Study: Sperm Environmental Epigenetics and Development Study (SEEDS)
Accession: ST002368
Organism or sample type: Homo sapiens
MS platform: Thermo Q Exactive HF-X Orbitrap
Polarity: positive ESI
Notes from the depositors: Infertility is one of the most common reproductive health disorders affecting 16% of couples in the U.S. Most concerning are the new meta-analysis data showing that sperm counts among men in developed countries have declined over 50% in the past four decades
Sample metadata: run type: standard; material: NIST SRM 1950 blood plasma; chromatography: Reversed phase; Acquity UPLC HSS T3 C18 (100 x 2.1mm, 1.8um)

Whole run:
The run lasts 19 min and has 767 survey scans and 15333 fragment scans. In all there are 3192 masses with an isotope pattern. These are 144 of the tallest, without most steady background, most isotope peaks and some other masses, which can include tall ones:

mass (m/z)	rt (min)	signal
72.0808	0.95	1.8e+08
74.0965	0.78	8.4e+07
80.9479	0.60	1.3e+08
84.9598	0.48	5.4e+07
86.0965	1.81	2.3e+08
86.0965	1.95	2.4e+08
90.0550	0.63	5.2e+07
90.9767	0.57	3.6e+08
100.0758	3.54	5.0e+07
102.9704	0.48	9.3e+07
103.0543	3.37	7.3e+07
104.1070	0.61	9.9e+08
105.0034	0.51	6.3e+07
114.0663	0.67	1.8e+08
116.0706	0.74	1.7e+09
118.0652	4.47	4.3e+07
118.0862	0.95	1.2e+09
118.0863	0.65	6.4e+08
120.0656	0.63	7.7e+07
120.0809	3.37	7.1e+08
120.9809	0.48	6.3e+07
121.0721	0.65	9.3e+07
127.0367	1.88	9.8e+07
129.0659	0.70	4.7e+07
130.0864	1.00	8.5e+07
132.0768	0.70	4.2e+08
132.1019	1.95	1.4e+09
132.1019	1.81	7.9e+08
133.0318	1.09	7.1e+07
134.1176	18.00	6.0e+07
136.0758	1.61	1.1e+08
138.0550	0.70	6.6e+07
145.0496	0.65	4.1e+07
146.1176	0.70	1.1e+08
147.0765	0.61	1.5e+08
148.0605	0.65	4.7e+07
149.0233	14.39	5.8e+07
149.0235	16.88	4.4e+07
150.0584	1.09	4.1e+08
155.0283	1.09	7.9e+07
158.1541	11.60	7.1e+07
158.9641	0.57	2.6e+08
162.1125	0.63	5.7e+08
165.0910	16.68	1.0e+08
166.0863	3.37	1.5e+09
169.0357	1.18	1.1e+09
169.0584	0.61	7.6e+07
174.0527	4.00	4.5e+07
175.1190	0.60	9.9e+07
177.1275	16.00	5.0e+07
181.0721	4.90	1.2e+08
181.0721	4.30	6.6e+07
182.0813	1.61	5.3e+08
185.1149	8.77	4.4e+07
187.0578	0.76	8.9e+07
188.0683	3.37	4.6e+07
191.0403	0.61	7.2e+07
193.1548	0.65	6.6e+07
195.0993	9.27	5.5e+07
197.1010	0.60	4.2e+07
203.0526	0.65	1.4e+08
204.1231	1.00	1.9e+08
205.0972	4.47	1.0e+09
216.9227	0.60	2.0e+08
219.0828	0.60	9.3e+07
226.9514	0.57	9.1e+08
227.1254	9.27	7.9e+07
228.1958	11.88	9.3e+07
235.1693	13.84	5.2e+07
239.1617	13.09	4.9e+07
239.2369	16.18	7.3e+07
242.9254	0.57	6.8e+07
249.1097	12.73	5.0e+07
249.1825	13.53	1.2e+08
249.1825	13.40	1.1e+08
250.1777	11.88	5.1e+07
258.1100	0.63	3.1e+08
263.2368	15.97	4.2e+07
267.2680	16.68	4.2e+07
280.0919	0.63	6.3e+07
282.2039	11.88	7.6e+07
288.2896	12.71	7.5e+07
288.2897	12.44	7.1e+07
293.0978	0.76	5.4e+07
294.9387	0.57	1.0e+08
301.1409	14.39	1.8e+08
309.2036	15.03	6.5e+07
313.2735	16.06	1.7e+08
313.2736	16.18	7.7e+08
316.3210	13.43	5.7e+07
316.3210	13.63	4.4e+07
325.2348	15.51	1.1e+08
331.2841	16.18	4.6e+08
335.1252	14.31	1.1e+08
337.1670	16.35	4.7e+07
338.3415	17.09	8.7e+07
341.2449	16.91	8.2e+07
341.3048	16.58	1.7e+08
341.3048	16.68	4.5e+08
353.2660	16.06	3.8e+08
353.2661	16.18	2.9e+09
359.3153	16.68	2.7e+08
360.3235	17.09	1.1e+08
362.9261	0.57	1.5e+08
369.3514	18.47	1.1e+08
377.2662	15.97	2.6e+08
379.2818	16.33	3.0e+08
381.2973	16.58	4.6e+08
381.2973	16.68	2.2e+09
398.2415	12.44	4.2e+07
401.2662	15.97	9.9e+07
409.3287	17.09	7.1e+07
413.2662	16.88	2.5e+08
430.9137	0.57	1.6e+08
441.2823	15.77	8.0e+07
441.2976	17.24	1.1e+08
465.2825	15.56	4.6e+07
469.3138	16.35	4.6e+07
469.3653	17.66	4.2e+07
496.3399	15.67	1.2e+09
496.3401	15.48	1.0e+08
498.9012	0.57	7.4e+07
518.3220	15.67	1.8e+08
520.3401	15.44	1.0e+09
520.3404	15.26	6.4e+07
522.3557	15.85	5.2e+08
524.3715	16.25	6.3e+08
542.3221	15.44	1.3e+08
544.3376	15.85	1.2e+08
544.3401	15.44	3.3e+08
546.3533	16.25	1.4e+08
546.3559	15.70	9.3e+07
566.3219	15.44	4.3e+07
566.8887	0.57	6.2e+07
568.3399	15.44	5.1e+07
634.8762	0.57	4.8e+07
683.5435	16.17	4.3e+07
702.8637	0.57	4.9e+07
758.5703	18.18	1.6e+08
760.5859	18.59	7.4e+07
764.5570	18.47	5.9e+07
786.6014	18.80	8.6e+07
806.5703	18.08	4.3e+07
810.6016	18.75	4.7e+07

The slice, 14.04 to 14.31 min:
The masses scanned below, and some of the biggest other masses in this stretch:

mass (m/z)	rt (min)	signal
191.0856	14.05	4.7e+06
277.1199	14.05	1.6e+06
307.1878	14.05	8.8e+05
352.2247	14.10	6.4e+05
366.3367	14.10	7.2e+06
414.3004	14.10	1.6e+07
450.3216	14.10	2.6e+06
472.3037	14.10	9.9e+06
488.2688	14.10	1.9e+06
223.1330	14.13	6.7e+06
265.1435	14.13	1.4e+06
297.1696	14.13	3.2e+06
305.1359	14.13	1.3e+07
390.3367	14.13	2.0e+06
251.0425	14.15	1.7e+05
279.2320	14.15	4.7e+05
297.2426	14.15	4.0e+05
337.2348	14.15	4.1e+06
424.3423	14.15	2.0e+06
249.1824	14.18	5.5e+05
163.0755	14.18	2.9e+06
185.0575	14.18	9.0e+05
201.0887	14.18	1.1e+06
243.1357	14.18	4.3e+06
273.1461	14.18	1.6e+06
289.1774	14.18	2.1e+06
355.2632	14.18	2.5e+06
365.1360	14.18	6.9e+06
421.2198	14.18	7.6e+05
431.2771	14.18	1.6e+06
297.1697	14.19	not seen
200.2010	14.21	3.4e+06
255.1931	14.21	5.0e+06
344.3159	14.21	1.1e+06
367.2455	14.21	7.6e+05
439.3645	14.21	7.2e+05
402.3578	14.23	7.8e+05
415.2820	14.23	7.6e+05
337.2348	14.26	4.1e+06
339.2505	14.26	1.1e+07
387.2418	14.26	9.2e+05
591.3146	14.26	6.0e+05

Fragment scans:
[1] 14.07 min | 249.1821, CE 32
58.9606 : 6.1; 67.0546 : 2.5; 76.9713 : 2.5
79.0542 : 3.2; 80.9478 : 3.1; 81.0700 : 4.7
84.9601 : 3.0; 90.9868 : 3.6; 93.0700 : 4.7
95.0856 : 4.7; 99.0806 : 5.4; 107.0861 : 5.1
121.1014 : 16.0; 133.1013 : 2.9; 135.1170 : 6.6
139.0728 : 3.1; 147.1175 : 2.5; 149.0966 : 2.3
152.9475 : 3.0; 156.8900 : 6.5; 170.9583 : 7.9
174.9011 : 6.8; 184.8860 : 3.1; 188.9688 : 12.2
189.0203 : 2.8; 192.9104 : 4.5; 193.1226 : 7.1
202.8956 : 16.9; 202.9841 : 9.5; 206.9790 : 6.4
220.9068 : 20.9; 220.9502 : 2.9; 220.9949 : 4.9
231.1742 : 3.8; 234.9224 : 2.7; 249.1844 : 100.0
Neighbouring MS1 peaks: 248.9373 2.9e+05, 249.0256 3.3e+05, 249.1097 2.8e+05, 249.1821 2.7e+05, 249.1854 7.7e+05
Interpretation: Likely inorganic or metal-containing ion. Estimated probability 0.80. The spectrum may be mixed.

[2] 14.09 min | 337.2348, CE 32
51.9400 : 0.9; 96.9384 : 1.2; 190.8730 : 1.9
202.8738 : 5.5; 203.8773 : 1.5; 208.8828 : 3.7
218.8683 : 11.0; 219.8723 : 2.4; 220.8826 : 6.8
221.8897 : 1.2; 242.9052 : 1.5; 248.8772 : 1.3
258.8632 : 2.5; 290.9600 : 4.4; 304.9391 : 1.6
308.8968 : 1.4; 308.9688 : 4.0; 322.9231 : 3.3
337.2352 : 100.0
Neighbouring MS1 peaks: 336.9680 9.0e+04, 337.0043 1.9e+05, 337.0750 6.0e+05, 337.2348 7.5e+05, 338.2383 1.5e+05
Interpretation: The ion is C18H34NaO4+. This ion alone may not settle the call. The spectrum may be mixed.

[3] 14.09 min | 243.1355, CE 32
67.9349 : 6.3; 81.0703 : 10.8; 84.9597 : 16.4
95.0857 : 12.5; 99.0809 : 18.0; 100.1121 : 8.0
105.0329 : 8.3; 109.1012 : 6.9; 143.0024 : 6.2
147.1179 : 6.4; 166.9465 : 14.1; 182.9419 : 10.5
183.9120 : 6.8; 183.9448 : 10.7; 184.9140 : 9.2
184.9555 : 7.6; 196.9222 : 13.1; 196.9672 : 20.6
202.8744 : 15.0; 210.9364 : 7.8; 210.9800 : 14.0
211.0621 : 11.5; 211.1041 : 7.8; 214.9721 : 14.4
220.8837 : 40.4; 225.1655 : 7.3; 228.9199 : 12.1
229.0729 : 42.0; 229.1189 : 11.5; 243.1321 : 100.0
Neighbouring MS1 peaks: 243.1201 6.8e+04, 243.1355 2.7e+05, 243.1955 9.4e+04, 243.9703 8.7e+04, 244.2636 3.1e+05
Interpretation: Low-mass fragments fit 109.1012 C8H13+, 100.1121 C6H14N+, 99.0809 C6H11O+, 95.0857 C7H11+, 81.0703 C6H9+.

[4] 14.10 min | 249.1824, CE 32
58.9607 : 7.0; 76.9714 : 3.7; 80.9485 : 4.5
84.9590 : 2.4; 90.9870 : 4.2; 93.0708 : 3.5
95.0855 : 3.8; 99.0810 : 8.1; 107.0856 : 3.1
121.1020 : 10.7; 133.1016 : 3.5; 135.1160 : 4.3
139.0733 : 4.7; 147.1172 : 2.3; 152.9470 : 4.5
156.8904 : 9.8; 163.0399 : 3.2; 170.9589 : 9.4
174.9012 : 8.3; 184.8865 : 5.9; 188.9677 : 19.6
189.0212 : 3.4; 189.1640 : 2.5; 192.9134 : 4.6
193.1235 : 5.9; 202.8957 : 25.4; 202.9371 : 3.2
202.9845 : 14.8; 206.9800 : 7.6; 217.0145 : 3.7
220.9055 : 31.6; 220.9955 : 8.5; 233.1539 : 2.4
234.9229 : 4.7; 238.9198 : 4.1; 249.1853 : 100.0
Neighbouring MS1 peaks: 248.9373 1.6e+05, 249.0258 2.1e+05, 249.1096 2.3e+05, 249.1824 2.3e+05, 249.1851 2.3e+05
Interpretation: Likely inorganic or metal-containing ion. Estimated probability 0.80. The spectrum may be mixed.

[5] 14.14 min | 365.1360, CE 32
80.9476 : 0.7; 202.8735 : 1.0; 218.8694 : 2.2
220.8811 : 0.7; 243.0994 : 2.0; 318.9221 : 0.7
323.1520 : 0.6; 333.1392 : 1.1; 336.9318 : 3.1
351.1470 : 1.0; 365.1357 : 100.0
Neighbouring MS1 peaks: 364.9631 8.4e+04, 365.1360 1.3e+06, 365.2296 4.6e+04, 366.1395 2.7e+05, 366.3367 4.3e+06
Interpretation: The ion is C20H22NaO5+. This ion alone may not settle the call.

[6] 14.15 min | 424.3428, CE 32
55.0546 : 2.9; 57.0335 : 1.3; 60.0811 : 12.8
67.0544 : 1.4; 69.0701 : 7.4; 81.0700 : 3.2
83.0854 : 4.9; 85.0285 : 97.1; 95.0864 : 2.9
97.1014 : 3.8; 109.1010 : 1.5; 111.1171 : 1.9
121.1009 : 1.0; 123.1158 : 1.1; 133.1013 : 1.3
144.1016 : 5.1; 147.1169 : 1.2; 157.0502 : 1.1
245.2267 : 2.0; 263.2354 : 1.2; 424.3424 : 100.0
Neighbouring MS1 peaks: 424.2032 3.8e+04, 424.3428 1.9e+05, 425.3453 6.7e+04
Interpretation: The ion is C25H46NO4+. Estimated probability 1.00. Class: Fatty Acyls.
Annotated peaks: 60.0811 C3H10N+; 69.0701 C5H9+; 83.0854 C6H11+; 85.0285 C4H5O2+; 144.1016 C7H14NO2+; 424.3424 precursor

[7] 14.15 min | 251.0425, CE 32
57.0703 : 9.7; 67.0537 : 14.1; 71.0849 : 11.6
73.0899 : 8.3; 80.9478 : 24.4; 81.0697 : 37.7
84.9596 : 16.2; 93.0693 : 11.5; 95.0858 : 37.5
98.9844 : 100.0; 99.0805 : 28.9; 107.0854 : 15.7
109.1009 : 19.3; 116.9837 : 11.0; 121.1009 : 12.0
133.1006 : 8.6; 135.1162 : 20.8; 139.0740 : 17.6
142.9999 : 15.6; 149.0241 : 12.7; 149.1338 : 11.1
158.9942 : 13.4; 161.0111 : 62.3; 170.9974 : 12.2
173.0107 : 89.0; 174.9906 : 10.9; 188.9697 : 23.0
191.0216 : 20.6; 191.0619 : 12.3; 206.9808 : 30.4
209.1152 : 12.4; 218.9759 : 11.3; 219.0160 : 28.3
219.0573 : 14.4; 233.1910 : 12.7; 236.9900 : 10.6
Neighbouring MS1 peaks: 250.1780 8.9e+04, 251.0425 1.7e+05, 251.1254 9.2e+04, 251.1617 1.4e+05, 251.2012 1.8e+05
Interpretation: Low-mass fragments fit 99.0805 C6H11O+, 57.0703 C4H9+. The spectrum may be mixed.

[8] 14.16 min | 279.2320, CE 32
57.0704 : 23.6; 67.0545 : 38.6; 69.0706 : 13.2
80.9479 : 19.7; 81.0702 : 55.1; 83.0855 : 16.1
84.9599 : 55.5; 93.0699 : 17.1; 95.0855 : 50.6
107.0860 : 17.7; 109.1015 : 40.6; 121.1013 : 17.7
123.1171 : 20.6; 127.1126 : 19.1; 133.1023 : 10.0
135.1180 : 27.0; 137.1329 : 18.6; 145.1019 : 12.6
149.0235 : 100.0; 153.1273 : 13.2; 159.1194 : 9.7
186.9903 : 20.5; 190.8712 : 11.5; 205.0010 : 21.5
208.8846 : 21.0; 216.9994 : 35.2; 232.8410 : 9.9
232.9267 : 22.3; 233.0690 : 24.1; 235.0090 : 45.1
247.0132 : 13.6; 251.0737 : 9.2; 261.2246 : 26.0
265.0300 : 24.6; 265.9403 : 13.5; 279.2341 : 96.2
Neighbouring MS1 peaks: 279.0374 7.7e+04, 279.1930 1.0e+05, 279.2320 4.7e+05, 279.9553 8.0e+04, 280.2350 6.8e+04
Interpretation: Low-mass fragments fit 153.1273 C10H17O+, 137.1329 C10H17+, 123.1171 C9H15+, 121.1013 C9H13+, 109.1015 C8H13+, 107.0860 C8H11+, 95.0855 C7H11+, 93.0699 C7H9+, 83.0855 C6H11+, 81.0702 C6H9+, 67.0545 C5H7+, 57.0704 C4H9+.

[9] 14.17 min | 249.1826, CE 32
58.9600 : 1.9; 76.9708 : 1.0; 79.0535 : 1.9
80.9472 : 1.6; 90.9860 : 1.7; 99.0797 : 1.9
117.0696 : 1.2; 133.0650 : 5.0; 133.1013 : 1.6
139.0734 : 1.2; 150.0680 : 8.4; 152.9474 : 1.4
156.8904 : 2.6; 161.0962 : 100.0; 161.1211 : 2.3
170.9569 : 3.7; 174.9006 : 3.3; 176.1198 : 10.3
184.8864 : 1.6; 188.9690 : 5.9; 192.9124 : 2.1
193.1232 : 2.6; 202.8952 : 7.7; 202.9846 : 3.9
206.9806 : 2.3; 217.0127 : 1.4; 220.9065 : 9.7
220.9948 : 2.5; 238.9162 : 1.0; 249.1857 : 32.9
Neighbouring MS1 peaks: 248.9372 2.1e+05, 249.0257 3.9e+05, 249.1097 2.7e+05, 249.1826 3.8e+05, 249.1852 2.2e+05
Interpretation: C16H25O2+; most likely C16H24O2 as [M+H]+. No structure assigned. Estimated probability 0.71. The spectrum may be mixed.
Annotated peaks: 133.0650 C9H9O+; 161.0962 C11H13O+ (loss of C5H12O); 176.1198 C12H16O+•; 249.1857 precursor

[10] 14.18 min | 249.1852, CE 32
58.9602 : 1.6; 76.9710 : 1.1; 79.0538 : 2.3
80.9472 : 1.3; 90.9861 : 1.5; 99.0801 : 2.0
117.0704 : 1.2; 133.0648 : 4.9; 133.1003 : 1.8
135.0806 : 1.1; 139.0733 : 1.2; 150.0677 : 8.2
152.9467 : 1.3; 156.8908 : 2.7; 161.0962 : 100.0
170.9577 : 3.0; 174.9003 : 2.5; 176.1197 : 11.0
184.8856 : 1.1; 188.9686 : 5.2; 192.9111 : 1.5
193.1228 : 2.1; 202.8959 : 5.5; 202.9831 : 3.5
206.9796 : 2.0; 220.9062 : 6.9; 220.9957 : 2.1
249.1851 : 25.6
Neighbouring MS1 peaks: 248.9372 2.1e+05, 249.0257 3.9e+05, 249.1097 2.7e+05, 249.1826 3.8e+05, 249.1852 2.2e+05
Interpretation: The ion is C16H25O2+. Estimated probability 0.96.
Annotated peaks: 133.0648 C9H9O+; 161.0962 C11H13O+ (loss of C5H12O); 176.1197 C12H16O+•; 249.1851 precursor

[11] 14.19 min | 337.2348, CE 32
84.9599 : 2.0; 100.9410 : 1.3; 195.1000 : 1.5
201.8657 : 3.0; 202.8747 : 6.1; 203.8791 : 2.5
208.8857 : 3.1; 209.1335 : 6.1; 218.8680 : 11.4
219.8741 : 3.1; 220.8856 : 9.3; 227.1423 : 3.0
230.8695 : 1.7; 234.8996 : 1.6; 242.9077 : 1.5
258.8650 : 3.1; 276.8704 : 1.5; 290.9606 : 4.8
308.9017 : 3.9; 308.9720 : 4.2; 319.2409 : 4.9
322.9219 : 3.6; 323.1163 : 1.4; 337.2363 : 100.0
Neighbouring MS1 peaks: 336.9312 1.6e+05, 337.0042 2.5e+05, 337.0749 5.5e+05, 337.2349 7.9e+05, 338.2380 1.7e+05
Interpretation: The ion is C18H34NaO4+. This ion alone may not settle the call. The spectrum may be mixed.

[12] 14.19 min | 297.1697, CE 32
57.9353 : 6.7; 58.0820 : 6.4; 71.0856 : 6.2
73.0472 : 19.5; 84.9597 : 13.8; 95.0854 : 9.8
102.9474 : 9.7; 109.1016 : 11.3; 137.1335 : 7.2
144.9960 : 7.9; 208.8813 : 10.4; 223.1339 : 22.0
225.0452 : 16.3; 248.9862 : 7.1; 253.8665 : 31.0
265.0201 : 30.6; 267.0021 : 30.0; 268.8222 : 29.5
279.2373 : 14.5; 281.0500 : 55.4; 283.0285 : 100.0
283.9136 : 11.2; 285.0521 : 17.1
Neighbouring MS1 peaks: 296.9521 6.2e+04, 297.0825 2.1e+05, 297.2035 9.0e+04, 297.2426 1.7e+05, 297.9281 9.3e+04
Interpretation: Probably not a sample metabolite as such: magnesium adduct ion, MgC10H29N2O4S+. Estimated probability 0.95.

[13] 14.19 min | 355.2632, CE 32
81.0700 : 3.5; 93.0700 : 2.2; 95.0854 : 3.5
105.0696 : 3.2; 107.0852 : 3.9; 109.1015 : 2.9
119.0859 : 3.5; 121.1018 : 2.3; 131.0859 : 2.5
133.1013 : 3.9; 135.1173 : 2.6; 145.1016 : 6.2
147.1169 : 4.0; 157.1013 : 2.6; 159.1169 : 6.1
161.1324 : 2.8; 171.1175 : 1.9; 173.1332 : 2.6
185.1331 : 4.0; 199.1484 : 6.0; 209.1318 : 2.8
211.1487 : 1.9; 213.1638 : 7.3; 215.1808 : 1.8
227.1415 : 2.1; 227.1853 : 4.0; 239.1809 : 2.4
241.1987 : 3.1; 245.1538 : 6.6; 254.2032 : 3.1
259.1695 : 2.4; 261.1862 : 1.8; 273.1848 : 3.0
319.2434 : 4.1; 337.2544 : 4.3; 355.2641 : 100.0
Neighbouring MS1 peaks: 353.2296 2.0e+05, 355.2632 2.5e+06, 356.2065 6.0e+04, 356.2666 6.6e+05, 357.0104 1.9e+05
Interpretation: The ion is C24H35O2+. Estimated probability 1.00. Class: Steroids and steroid derivatives.
Annotated peaks: 81.0700 C6H9+; 93.0700 C7H9+; 95.0854 C7H11+; 105.0696 C8H9+; 107.0852 C8H11+; 109.1015 C8H13+; 119.0859 C9H11+; 121.1018 C9H13+; 131.0859 C10H11+; 133.1013 C10H13+; 135.1173 C10H15+; 145.1016 C11H13+; 147.1169 C11H15+; 157.1013 C12H13+; 159.1169 C12H15+; 161.1324 C12H17+; 171.1175 C13H15+; 173.1332 C13H17+; 185.1331 C14H17+; 199.1484 C15H19+; 209.1318 C16H17+; 211.1487 C16H19+; 213.1638 C16H21+; 245.1538 C16H21O2+; 254.2032 C19H26+•; 259.1695 C17H23O2+ (loss of C7H12); 273.1848 C18H25O2+ (loss of C6H10); 319.2434 C24H31+ (loss of 2 H2O); 355.2641 precursor

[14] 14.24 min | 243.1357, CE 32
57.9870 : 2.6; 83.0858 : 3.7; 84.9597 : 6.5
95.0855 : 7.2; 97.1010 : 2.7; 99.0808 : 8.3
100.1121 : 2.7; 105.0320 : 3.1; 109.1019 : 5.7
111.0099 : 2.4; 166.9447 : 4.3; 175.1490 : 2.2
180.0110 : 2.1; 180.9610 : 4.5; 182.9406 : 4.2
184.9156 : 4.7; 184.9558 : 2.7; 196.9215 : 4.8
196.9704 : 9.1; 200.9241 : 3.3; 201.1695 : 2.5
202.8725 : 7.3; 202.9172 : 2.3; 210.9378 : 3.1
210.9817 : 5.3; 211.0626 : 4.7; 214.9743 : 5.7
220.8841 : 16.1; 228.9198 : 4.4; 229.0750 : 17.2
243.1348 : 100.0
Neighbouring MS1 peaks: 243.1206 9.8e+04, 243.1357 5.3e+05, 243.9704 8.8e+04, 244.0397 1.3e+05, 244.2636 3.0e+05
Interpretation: The ion is C14H20NaO2+. This ion alone may not settle the call.

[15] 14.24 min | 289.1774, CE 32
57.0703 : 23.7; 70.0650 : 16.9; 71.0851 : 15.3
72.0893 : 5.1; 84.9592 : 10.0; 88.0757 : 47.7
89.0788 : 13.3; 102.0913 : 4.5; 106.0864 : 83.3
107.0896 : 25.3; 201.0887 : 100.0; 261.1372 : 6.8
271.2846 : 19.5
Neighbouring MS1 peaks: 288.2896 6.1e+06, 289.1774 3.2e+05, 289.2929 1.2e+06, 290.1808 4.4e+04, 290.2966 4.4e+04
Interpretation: Low-mass fragments fit 106.0864 C4H12NO2+, 88.0757 C4H10NO+, 71.0851 C5H11+, 70.0650 C4H8N+, 57.0703 C4H9+. Possible markers: 70.0650 (proline immonium). The spectrum may be mixed.

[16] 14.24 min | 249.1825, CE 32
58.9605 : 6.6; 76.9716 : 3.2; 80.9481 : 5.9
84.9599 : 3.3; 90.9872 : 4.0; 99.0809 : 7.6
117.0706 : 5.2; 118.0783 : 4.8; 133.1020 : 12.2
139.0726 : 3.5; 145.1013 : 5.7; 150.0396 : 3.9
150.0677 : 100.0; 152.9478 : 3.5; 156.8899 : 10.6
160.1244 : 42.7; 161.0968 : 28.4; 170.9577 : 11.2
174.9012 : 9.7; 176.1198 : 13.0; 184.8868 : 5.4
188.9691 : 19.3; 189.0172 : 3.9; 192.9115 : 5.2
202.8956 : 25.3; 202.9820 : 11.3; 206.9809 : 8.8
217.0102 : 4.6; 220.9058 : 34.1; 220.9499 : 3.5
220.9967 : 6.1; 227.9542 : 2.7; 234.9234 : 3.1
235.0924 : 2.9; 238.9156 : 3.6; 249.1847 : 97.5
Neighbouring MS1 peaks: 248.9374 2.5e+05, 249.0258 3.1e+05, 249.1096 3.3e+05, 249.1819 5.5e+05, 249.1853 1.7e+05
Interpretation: Likely inorganic or metal-containing ion. This scan alone may not settle the call. Estimated probability 0.78. The spectrum may be mixed.

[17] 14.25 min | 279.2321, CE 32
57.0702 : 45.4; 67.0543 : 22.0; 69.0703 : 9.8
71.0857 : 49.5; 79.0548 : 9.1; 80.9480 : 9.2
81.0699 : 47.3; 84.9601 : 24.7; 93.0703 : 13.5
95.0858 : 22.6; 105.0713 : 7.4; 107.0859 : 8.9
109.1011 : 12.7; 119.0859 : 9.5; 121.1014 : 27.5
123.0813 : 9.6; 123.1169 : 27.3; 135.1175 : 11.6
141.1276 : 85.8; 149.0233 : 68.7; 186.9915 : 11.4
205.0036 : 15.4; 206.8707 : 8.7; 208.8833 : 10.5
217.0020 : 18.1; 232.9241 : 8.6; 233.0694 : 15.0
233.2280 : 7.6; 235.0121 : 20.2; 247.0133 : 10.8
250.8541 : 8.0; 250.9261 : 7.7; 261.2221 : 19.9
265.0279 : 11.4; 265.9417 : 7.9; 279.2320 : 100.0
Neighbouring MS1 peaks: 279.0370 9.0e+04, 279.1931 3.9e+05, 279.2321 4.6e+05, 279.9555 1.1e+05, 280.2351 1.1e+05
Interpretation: The ion is C18H31O2+. Estimated probability 0.95.
Annotated peaks: 57.0702 C4H9+; 67.0543 C5H7+; 69.0703 C5H9+; 71.0857 C5H11+; 79.0548 C6H7+; 81.0699 C6H9+; 93.0703 C7H9+; 95.0858 C7H11+; 107.0859 C8H11+; 109.1011 C8H13+; 119.0859 C9H11+; 121.1014 C9H13+; 123.0813 C8H11O+; 123.1169 C9H15+; 135.1175 C10H15+; 141.1276 C9H17O+; 261.2221 C18H29O+ (loss of H2O); 279.2320 precursor

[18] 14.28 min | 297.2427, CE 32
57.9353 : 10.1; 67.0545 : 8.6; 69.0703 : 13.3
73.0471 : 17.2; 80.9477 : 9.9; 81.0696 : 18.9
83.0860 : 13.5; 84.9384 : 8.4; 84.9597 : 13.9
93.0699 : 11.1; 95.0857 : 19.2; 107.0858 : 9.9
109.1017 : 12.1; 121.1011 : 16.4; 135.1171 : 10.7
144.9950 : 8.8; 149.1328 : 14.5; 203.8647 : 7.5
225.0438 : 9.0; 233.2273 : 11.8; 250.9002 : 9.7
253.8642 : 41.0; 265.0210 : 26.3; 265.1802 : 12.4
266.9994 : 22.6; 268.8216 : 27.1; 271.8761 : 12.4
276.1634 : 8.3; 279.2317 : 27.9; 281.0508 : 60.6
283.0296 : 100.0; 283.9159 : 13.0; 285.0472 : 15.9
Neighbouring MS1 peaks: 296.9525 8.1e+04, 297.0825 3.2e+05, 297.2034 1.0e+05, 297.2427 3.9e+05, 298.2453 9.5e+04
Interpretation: Tentative composition C18H33O3+. Much of the strong signal is not assigned to this ion. The spectrum may be mixed.

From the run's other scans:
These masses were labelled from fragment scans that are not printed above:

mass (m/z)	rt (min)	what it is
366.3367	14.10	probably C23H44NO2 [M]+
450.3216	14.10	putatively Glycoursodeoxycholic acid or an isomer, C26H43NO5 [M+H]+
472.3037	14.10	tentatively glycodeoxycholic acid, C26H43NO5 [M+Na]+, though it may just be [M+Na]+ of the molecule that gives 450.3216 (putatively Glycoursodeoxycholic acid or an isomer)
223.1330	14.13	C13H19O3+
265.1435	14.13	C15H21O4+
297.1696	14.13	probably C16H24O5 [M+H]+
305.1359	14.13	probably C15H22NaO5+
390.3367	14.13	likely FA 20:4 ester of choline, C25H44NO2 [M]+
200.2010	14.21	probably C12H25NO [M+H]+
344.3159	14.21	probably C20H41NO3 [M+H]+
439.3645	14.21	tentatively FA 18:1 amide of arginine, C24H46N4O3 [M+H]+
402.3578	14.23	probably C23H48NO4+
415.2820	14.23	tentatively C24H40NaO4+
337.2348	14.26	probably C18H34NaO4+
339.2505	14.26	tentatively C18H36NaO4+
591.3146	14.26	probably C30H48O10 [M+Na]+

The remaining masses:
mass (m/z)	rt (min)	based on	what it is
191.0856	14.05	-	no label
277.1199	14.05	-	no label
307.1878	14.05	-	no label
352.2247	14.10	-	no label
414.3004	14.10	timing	probably [M+H-2H2O]+ of the molecule that gives 450.3216 (putatively Glycoursodeoxycholic acid or an isomer)
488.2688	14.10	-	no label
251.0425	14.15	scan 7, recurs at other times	no label (perhaps background, or a peak's tail)
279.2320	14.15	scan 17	C18H31O2+
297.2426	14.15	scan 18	tentatively C18H33O3+ (the spectrum may be mixed)
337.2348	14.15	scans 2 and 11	probably C18H34NaO4+ (the spectrum may be mixed)
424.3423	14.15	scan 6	C25H46NO4+
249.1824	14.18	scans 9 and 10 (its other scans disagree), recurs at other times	probably C16H24O2 [M+H]+ (the spectrum may be mixed) (perhaps background, or a peak's tail)
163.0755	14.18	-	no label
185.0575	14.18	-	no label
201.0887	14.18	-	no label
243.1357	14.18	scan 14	probably C14H20NaO2+
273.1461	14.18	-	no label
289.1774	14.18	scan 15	no label
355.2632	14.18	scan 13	C24H35O2+
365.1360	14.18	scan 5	probably C20H22NaO5+
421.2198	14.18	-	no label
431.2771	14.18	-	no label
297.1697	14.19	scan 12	probably a magnesium adduct ion (not in the survey scan, so doubtful)
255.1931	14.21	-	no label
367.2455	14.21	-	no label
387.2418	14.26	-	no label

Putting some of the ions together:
- At 14.10 min, 2 masses probably come from one molecule, putatively Glycoursodeoxycholic acid or an isomer (C26H43NO5): 450.3216 [M+H]+ and 414.3004 [M+H-2H2O]+.